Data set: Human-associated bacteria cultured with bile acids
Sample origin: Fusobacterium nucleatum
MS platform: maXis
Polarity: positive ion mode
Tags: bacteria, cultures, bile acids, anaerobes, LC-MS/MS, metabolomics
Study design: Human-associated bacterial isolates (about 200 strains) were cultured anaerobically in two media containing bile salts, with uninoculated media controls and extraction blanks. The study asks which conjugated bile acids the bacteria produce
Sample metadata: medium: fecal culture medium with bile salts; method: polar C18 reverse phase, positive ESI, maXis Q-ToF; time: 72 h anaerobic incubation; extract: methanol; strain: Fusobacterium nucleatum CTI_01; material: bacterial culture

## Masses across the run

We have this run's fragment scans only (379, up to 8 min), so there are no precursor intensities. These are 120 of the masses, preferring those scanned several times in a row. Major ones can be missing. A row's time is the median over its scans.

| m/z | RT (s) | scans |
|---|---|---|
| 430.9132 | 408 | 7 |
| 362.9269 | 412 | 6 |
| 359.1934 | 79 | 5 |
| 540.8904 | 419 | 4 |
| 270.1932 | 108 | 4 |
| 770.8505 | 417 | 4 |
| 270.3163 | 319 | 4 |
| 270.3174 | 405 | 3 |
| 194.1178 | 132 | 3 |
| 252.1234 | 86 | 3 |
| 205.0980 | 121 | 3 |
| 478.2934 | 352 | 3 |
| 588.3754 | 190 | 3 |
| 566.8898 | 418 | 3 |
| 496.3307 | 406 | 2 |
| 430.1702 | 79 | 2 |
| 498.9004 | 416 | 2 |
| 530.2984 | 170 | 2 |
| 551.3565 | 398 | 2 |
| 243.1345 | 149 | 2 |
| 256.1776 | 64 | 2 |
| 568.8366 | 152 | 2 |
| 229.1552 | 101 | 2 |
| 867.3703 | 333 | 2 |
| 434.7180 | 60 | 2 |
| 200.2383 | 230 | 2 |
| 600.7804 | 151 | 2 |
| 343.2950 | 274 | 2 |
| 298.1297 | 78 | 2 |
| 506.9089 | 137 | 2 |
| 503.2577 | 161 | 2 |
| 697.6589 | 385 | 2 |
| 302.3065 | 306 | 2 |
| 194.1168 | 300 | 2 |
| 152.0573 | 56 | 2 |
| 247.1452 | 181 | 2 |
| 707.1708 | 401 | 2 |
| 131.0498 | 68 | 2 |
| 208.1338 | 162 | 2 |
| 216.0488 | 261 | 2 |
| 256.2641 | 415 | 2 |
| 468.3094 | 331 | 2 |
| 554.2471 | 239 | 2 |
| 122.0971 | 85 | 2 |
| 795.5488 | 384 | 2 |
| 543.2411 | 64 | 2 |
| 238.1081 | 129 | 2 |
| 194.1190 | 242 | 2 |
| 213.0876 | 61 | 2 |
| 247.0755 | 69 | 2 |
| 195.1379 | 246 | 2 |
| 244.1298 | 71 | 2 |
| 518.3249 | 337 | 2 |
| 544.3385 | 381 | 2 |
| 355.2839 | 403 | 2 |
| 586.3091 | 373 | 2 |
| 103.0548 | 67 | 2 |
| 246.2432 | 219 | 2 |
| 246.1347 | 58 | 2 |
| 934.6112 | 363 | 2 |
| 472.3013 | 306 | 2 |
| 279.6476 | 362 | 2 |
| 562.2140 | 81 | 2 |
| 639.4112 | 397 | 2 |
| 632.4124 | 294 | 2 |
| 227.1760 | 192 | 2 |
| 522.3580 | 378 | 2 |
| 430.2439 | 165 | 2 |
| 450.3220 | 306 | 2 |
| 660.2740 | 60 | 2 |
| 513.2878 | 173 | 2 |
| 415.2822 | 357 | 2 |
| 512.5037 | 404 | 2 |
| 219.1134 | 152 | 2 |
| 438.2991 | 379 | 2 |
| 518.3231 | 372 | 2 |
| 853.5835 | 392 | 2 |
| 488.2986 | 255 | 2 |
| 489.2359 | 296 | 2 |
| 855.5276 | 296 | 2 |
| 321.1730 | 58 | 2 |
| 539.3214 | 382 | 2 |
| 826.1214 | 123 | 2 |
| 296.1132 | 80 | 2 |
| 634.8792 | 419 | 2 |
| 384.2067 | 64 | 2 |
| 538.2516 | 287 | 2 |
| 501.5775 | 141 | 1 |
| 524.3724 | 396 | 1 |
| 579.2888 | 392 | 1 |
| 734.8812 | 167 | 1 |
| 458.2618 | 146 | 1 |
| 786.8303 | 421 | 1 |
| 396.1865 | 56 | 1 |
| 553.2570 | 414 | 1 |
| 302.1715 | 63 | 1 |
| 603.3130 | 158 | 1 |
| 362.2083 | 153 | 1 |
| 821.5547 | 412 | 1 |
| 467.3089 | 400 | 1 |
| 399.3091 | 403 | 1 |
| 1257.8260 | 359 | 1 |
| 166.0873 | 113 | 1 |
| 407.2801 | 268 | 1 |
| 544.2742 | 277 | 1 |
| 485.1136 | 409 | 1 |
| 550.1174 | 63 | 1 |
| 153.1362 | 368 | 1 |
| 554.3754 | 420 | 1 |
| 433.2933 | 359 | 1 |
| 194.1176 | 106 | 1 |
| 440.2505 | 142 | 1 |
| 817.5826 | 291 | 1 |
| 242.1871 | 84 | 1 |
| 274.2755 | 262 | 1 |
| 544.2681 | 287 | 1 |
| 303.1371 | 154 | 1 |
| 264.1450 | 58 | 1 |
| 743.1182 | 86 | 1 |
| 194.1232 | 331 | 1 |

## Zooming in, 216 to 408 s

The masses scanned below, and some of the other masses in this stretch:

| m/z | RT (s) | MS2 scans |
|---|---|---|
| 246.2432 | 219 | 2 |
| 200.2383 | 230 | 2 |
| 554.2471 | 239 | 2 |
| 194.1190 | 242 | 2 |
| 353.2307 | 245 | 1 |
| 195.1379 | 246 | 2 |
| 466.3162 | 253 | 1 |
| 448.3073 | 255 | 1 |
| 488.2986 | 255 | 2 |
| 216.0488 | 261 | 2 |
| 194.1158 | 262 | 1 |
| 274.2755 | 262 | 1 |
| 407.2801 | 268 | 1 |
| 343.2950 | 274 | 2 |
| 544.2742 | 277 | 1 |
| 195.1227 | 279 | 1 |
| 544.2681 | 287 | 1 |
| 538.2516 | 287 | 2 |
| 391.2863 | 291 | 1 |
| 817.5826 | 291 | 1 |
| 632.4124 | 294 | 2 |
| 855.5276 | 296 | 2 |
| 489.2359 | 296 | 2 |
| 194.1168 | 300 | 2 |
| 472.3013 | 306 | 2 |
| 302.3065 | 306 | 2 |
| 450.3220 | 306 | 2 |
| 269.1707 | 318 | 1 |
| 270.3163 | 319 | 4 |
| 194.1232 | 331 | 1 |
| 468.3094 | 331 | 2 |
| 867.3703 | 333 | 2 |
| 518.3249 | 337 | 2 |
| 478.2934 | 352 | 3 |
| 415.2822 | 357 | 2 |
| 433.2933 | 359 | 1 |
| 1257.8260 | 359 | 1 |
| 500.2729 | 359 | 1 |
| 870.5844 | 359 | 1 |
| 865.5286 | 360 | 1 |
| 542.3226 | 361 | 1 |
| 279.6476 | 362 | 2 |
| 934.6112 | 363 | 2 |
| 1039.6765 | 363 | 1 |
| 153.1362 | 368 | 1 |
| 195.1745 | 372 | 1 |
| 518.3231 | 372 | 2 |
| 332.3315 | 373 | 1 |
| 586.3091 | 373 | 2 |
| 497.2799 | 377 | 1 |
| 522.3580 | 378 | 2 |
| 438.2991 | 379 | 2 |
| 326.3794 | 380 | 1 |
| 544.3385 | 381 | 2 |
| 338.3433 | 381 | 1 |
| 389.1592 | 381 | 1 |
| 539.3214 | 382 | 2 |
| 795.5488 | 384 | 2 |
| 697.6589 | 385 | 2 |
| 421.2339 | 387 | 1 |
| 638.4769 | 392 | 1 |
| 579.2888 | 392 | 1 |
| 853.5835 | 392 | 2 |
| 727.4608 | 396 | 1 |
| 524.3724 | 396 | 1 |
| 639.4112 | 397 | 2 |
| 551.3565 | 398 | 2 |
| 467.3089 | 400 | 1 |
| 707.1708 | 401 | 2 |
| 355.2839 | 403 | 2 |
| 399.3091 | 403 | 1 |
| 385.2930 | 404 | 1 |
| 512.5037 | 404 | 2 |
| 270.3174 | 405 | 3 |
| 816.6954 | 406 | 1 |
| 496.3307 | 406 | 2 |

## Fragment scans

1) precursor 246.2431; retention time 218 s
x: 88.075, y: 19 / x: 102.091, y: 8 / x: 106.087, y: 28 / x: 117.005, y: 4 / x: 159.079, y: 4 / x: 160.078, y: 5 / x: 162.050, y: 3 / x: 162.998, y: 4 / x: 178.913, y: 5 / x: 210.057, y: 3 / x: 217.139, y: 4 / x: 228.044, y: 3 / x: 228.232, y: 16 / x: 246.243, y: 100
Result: Ion C14H32NO2+, likely [M+H]+ of C14H31NO2; structure open.

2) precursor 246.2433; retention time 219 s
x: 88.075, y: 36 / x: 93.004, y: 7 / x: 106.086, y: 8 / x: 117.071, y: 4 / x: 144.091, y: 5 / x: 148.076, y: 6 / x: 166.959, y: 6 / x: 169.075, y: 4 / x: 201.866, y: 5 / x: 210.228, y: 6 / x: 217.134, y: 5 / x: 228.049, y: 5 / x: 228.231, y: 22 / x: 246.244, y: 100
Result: The ion is C14H32NO2+.

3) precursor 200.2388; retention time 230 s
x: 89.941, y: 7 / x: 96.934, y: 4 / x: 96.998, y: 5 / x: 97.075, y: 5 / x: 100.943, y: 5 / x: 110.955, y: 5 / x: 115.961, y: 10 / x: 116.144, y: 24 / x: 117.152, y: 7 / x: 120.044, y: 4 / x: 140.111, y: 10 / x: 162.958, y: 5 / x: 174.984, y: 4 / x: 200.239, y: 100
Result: Low-mass fragments fit 116.144 C7H18N+. No confident formula. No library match.

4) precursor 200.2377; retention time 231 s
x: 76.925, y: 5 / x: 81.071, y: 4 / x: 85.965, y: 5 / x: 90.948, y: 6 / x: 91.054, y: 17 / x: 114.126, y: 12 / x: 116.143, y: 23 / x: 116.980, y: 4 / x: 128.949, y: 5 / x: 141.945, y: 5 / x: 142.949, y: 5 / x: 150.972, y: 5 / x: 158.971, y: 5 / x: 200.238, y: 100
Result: Tentative composition C13H30N+.

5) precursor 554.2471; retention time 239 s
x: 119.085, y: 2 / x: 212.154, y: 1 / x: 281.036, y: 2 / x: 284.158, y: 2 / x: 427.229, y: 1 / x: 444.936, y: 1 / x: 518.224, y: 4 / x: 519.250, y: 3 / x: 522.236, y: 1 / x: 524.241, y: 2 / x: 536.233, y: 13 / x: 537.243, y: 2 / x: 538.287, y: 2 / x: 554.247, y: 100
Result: Mass differences fit 2 H2O to 518.224. Low-mass fragments fit 119.085 C9H11+. No confident formula. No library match.

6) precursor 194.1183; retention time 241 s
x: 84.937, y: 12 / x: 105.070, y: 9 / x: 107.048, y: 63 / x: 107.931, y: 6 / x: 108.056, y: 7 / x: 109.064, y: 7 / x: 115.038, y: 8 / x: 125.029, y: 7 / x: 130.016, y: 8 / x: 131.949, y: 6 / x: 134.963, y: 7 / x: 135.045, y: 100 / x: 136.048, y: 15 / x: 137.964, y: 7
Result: The ion is C11H16NO2+. A better scan would help confirm this.

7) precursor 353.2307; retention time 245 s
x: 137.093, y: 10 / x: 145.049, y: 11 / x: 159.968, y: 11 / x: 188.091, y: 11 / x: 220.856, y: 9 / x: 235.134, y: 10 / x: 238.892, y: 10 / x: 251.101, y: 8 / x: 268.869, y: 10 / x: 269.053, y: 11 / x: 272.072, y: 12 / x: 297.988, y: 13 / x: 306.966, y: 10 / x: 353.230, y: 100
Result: Tentative composition C20H33O5+. A better scan would help confirm this.

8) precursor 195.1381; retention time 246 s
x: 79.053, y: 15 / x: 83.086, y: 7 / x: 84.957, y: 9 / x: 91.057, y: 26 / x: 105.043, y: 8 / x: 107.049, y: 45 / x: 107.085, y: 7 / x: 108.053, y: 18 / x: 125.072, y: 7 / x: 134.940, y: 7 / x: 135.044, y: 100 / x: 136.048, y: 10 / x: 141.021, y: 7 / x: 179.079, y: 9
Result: The ion is C12H19O2+. A better scan would help confirm this. Some main peaks are unassigned, so the spectrum may be mixed.

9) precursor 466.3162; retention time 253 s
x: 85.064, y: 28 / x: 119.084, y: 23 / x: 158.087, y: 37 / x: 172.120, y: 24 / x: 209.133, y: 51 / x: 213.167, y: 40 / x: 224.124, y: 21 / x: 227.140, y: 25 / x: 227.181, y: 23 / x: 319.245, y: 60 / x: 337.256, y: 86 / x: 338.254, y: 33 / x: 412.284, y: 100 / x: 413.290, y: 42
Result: The ion is C26H44NO6+.

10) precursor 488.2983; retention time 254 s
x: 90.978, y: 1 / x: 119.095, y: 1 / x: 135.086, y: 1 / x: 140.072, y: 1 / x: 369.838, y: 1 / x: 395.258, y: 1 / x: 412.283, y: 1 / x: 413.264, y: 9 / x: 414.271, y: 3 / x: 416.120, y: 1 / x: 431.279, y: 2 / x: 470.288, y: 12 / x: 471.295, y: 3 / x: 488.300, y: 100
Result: [M+Na]+ of C26H43NO6; probably glycocholic acid, CC(CCC(=O)NCC(=O)O)C1CCC2C3C(O)CC4CC(O)CCC4(C)C3CC(O)C12C or a near isomer. Confidence 0.77.
Annotated peaks: m/z 488.300 precursor; m/z 471.295 C26H42NNaO5+•; m/z 470.288 C26H41NNaO5+ (loss of H2O); m/z 413.264 C24H38NaO4+ (loss of C2H5NO2)
Structure candidates for C26H43NO6 [M+Na]+, most likely first: glycocholic acid, CC(CCC(=O)NCC(=O)O)C1CCC2C3C(O)CC4CC(O)CCC4(C)C3CC(O)C12C: 0.37; CC(CCC(=O)NCC(=O)O)C1CCC2C3CC(O)C4CC(O)CCC4(C)C3CC(O)C12C: 0.11; CC(CCC(=O)NCC(=O)O)C1CCC2C3(O)CCC4CC(O)CCC4(C)C3CC(O)C12C: 0.05; something else: 0.47

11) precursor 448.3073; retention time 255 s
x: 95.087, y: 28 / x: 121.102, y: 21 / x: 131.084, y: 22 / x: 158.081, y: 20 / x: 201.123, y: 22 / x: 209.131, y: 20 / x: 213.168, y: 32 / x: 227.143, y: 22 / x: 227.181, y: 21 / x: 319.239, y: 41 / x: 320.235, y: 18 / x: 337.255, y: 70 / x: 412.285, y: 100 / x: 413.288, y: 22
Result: The ion is C26H42NO5+.

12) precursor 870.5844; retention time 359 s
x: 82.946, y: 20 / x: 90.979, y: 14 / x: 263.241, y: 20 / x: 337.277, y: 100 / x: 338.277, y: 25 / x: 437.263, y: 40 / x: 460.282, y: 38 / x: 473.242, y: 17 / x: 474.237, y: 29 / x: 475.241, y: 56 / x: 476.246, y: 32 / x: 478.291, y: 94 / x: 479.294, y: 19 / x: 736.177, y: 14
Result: No confident formula. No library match.

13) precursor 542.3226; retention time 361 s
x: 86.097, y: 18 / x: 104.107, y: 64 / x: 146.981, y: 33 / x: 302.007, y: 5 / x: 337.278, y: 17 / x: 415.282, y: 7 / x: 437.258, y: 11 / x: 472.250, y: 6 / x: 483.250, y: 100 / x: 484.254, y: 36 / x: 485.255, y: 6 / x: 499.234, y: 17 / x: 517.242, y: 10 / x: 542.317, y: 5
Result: Ion C26H50NNaO7P+, likely [M+Na]+ of C26H50NO7P; structure open. Confidence 0.94.
Annotated peaks: m/z 542.317 precursor; m/z 483.250 C23H41NaO7P+ (loss of C3H9N); m/z 337.278 C24H35N+•; m/z 146.981 C2H5NaO4P+; m/z 104.107 C5H14NO+; m/z 86.097 C5H12N+

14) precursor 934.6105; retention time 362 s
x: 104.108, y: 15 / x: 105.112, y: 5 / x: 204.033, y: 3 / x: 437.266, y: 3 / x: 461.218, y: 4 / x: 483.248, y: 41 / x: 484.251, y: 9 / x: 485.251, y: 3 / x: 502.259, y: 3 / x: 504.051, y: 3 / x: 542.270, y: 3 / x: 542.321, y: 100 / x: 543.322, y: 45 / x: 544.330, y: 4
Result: Tentative composition C50H90NNaO11P+. This ion alone may not settle the call. Confidence 0.61.
Annotated peaks: m/z 461.218 C25H33O8+; m/z 104.108 C5H14NO+

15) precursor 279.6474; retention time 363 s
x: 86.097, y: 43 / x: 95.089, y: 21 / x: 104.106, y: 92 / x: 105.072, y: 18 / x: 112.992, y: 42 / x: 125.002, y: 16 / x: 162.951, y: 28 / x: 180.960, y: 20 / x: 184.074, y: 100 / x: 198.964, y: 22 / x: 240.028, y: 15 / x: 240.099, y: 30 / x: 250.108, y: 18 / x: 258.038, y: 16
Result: No confident formula. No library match.

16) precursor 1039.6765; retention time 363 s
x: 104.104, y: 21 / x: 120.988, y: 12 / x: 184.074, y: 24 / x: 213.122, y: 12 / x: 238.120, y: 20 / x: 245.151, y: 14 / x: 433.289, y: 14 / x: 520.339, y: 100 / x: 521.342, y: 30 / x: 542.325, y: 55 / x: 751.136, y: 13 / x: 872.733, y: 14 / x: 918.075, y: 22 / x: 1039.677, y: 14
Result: Elutes with scan 13, and the two masses fit one molecule, C26H50NO7P, as [M+Na]+ there and [2M+H]+ here. So this ion is probably C52H101N2O14P2+.

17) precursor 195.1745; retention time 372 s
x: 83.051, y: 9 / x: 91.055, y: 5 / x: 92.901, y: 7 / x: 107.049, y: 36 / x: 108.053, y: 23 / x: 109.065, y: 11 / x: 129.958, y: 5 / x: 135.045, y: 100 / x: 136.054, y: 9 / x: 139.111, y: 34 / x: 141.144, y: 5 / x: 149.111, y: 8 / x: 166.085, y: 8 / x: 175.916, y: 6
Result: Ion C13H23O+, likely [M+H]+ of C13H22O; structure open. Some main peaks are unassigned, so the spectrum may be mixed.

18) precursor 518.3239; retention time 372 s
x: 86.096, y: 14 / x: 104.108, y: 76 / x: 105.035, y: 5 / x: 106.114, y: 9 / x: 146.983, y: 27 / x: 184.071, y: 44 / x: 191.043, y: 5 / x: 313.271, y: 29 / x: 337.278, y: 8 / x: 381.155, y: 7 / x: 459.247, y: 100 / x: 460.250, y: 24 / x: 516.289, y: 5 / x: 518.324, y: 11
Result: Probably LPC 16:0, C24H50NO7P, as [M+Na]+. A better scan would help confirm this. Confidence 0.70.
Annotated peaks: m/z 518.324 precursor; m/z 459.247 C21H41NaO7P+ (loss of C3H9N); m/z 86.096 C5H12N+

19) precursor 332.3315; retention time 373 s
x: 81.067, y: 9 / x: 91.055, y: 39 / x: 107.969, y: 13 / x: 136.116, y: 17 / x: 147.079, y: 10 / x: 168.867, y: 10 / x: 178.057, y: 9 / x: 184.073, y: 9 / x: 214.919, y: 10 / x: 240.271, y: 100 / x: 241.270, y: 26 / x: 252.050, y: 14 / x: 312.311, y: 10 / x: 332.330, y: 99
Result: The ion is C23H42N+. A better scan would help confirm this.

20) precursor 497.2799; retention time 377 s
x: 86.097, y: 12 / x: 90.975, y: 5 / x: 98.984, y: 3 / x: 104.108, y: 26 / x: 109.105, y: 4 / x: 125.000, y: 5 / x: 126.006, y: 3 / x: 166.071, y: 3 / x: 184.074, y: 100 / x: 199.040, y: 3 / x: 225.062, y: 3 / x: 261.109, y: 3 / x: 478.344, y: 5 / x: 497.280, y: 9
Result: Low-mass fragments fit 104.108 C5H14NO+, 86.097 C5H12N+. No confident formula. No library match.

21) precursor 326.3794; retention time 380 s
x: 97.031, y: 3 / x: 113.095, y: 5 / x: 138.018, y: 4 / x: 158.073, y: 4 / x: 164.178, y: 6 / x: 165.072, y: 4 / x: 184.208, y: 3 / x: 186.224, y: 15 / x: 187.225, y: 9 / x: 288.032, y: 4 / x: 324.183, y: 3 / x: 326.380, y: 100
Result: Tentative composition C22H48N+.

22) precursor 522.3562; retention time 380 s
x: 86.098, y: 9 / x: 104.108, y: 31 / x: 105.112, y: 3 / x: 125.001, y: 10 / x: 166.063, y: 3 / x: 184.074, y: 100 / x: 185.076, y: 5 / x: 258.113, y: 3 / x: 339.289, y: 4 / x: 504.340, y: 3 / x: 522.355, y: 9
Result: [M+H]+ of LPC 18:1, C26H52NO7P (rule-based lipid annotation).
Annotated peaks: m/z 522.355 precursor; m/z 339.289 C21H39O3+; m/z 184.074 C5H15NO4P+; m/z 125.001 C2H6O4P+; m/z 104.108 C5H14NO+

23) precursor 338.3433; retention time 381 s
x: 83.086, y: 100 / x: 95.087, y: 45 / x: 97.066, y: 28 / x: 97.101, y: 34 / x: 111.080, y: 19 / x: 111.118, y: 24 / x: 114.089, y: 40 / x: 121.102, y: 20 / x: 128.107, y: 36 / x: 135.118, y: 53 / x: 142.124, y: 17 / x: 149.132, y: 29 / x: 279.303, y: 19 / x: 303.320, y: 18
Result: The ion is C22H44NO+. A better scan would help confirm this.

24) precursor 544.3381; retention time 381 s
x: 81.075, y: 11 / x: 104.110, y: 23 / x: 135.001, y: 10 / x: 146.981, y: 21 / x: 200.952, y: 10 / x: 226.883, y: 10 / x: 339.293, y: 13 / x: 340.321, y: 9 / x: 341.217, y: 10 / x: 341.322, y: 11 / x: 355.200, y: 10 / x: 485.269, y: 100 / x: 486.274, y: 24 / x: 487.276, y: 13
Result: Appears at about the same time as scan 22, and the two masses fit one molecule, C26H52NO7P, as [M+H]+ there and [M+Na]+ here. The ion is then C26H52NNaO7P+.

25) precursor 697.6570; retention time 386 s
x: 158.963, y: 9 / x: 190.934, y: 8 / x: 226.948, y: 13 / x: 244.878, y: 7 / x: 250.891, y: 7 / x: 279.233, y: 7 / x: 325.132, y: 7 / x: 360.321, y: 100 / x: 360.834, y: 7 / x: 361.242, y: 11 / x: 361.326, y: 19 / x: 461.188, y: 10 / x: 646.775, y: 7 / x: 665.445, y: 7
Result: The ion is C44H86N2NaO2+. A better scan would help confirm this.

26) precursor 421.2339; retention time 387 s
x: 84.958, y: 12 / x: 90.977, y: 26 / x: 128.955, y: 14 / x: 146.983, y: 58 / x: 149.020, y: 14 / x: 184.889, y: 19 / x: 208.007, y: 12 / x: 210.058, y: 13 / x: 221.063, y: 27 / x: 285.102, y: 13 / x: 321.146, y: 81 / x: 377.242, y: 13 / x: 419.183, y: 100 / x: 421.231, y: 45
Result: Tentative composition C18H39NaO7P+.

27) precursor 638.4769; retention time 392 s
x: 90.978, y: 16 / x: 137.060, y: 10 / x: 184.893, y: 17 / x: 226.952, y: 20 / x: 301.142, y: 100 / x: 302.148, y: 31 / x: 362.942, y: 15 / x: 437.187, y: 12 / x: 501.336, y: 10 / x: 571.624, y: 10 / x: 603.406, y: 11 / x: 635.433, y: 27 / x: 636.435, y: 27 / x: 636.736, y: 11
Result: Tentative composition C33H69NO8P+. A better scan would help confirm this. Some main peaks are unassigned, so the spectrum may be mixed.

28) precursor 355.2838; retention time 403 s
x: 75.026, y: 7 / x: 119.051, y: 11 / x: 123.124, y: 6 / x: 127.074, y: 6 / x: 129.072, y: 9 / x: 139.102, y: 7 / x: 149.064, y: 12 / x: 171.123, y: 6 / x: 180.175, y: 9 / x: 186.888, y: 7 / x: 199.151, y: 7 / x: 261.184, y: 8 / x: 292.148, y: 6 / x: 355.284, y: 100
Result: Tentative composition C21H39O4+. A better scan would help confirm this.

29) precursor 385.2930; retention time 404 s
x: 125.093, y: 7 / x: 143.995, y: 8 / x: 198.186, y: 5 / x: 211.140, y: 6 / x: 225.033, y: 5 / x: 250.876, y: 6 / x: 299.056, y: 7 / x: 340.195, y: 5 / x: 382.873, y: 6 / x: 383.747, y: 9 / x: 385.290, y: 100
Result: Likely siloxane background ion. A better scan would help confirm this. Confidence 0.90.

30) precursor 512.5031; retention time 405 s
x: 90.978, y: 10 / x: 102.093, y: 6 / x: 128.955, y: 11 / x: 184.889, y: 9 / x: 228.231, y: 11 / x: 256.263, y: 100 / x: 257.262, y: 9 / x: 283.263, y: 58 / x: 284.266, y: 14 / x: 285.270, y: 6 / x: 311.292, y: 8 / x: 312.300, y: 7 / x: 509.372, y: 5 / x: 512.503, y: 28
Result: The ion is C32H66NO3+. A better scan would help confirm this. Confidence 0.96.
Annotated peaks: m/z 512.503 precursor; m/z 283.263 C18H35O2+; m/z 256.263 C16H34NO+

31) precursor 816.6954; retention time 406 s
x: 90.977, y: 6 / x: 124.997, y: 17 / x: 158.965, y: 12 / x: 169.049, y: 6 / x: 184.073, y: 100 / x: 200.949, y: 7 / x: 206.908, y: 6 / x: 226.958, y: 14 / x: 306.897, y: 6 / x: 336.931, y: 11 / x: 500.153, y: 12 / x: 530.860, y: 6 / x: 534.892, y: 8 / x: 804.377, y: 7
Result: Ion C46H95N3O6P+, likely [M+NH4]+ of C46H91N2O6P; structure open. Confidence 0.76.
Annotated peaks: m/z 184.073 C5H15NO4P+; m/z 124.997 C4HN2O3+

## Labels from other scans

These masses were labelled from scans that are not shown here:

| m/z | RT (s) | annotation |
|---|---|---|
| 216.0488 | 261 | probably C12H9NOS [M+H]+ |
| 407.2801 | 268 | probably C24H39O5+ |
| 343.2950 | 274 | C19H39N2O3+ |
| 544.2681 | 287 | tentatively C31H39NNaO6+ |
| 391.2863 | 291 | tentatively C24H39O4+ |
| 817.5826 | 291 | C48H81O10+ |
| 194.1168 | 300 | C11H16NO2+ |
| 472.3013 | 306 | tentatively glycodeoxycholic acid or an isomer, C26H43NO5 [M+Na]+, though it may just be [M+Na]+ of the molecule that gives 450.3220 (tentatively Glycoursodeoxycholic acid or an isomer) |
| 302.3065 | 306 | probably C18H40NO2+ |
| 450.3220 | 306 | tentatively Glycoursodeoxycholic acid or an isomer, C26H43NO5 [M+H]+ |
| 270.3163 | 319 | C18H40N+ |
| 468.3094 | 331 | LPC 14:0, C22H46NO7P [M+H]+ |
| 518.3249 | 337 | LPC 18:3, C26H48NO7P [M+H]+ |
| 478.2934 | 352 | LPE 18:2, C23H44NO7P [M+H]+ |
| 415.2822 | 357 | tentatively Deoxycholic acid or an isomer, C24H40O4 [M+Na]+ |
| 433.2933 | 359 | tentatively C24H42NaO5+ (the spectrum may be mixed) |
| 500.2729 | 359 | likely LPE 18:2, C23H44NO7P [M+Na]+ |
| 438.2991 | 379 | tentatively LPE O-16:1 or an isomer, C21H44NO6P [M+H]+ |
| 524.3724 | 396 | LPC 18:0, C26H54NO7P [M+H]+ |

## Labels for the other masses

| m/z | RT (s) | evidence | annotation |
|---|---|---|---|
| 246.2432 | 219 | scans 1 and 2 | probably C14H31NO2 [M+H]+ |
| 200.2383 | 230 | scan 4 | tentatively C13H30N+ |
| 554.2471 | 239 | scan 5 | not assigned |
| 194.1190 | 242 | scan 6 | probably C11H16NO2+ |
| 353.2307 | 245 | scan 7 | tentatively C20H33O5+ |
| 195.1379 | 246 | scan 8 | probably C12H19O2+ (the spectrum may be mixed) |
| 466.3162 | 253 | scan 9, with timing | probably [M+H]+ of the molecule that gives 488.2986 (likely glycocholic acid or an isomer) |
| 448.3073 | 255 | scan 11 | probably C26H42NO5+ |
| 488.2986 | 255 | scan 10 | likely glycocholic acid or an isomer, C26H43NO6 [M+Na]+ |
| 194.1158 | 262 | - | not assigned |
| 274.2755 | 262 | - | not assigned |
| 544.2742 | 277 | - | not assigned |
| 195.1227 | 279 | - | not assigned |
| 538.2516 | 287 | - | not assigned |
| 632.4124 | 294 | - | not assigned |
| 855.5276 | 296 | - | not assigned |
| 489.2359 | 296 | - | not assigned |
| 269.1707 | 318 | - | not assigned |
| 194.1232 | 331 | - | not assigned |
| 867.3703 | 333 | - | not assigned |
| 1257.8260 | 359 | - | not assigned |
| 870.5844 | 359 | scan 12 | not assigned |
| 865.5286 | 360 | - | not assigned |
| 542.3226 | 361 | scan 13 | probably C26H50NO7P [M+Na]+ |
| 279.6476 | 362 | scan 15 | not assigned |
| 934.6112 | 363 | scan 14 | tentatively C50H90NNaO11P+ |
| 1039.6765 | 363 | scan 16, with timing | probably [2M+H]+ of the molecule that gives 542.3226 (C26H50NO7P) |
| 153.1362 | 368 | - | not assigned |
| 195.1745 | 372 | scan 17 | probably C13H22O [M+H]+ (the spectrum may be mixed) |
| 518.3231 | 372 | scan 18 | likely LPC 16:0, C24H50NO7P [M+Na]+ |
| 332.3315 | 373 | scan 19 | probably C23H42N+ |
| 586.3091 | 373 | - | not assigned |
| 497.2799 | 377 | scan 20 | not assigned |
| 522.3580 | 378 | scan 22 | LPC 18:1, C26H52NO7P [M+H]+ |
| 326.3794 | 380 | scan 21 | tentatively C22H48N+ |
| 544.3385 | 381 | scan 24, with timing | probably [M+Na]+ of the molecule that gives 522.3580 (LPC 18:1) |
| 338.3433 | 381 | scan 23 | probably C22H44NO+ |
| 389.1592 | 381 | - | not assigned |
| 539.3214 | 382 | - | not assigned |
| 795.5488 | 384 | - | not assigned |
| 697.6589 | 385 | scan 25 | probably C44H86N2NaO2+ |
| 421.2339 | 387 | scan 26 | tentatively C18H39NaO7P+ |
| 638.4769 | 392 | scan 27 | tentatively C33H69NO8P+ (the spectrum may be mixed) |
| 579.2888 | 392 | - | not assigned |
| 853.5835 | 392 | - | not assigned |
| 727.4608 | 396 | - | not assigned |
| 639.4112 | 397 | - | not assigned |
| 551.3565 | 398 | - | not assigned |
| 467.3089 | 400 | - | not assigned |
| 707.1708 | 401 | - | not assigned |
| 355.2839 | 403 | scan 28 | tentatively C21H39O4+ |
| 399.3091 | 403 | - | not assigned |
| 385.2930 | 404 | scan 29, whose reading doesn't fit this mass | not assigned |
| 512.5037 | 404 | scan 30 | probably C32H66NO3+ |
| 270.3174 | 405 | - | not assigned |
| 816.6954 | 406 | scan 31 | probably C46H91N2O6P [M+NH4]+ |
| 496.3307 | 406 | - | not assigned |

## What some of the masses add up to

- At 255 s, 2 masses probably come from one molecule, likely glycocholic acid or an isomer (C26H43NO6): 488.2986 [M+Na]+ and 466.3162 [M+H]+.
- At 361 s, 2 masses probably come from one molecule, C26H50NO7P: 542.3226 [M+Na]+ and 1039.6765 [2M+H]+.
- At 378 s, 2 masses probably come from one molecule, LPC 18:1 (C26H52NO7P): 522.3580 [M+H]+ and 544.3385 [M+Na]+.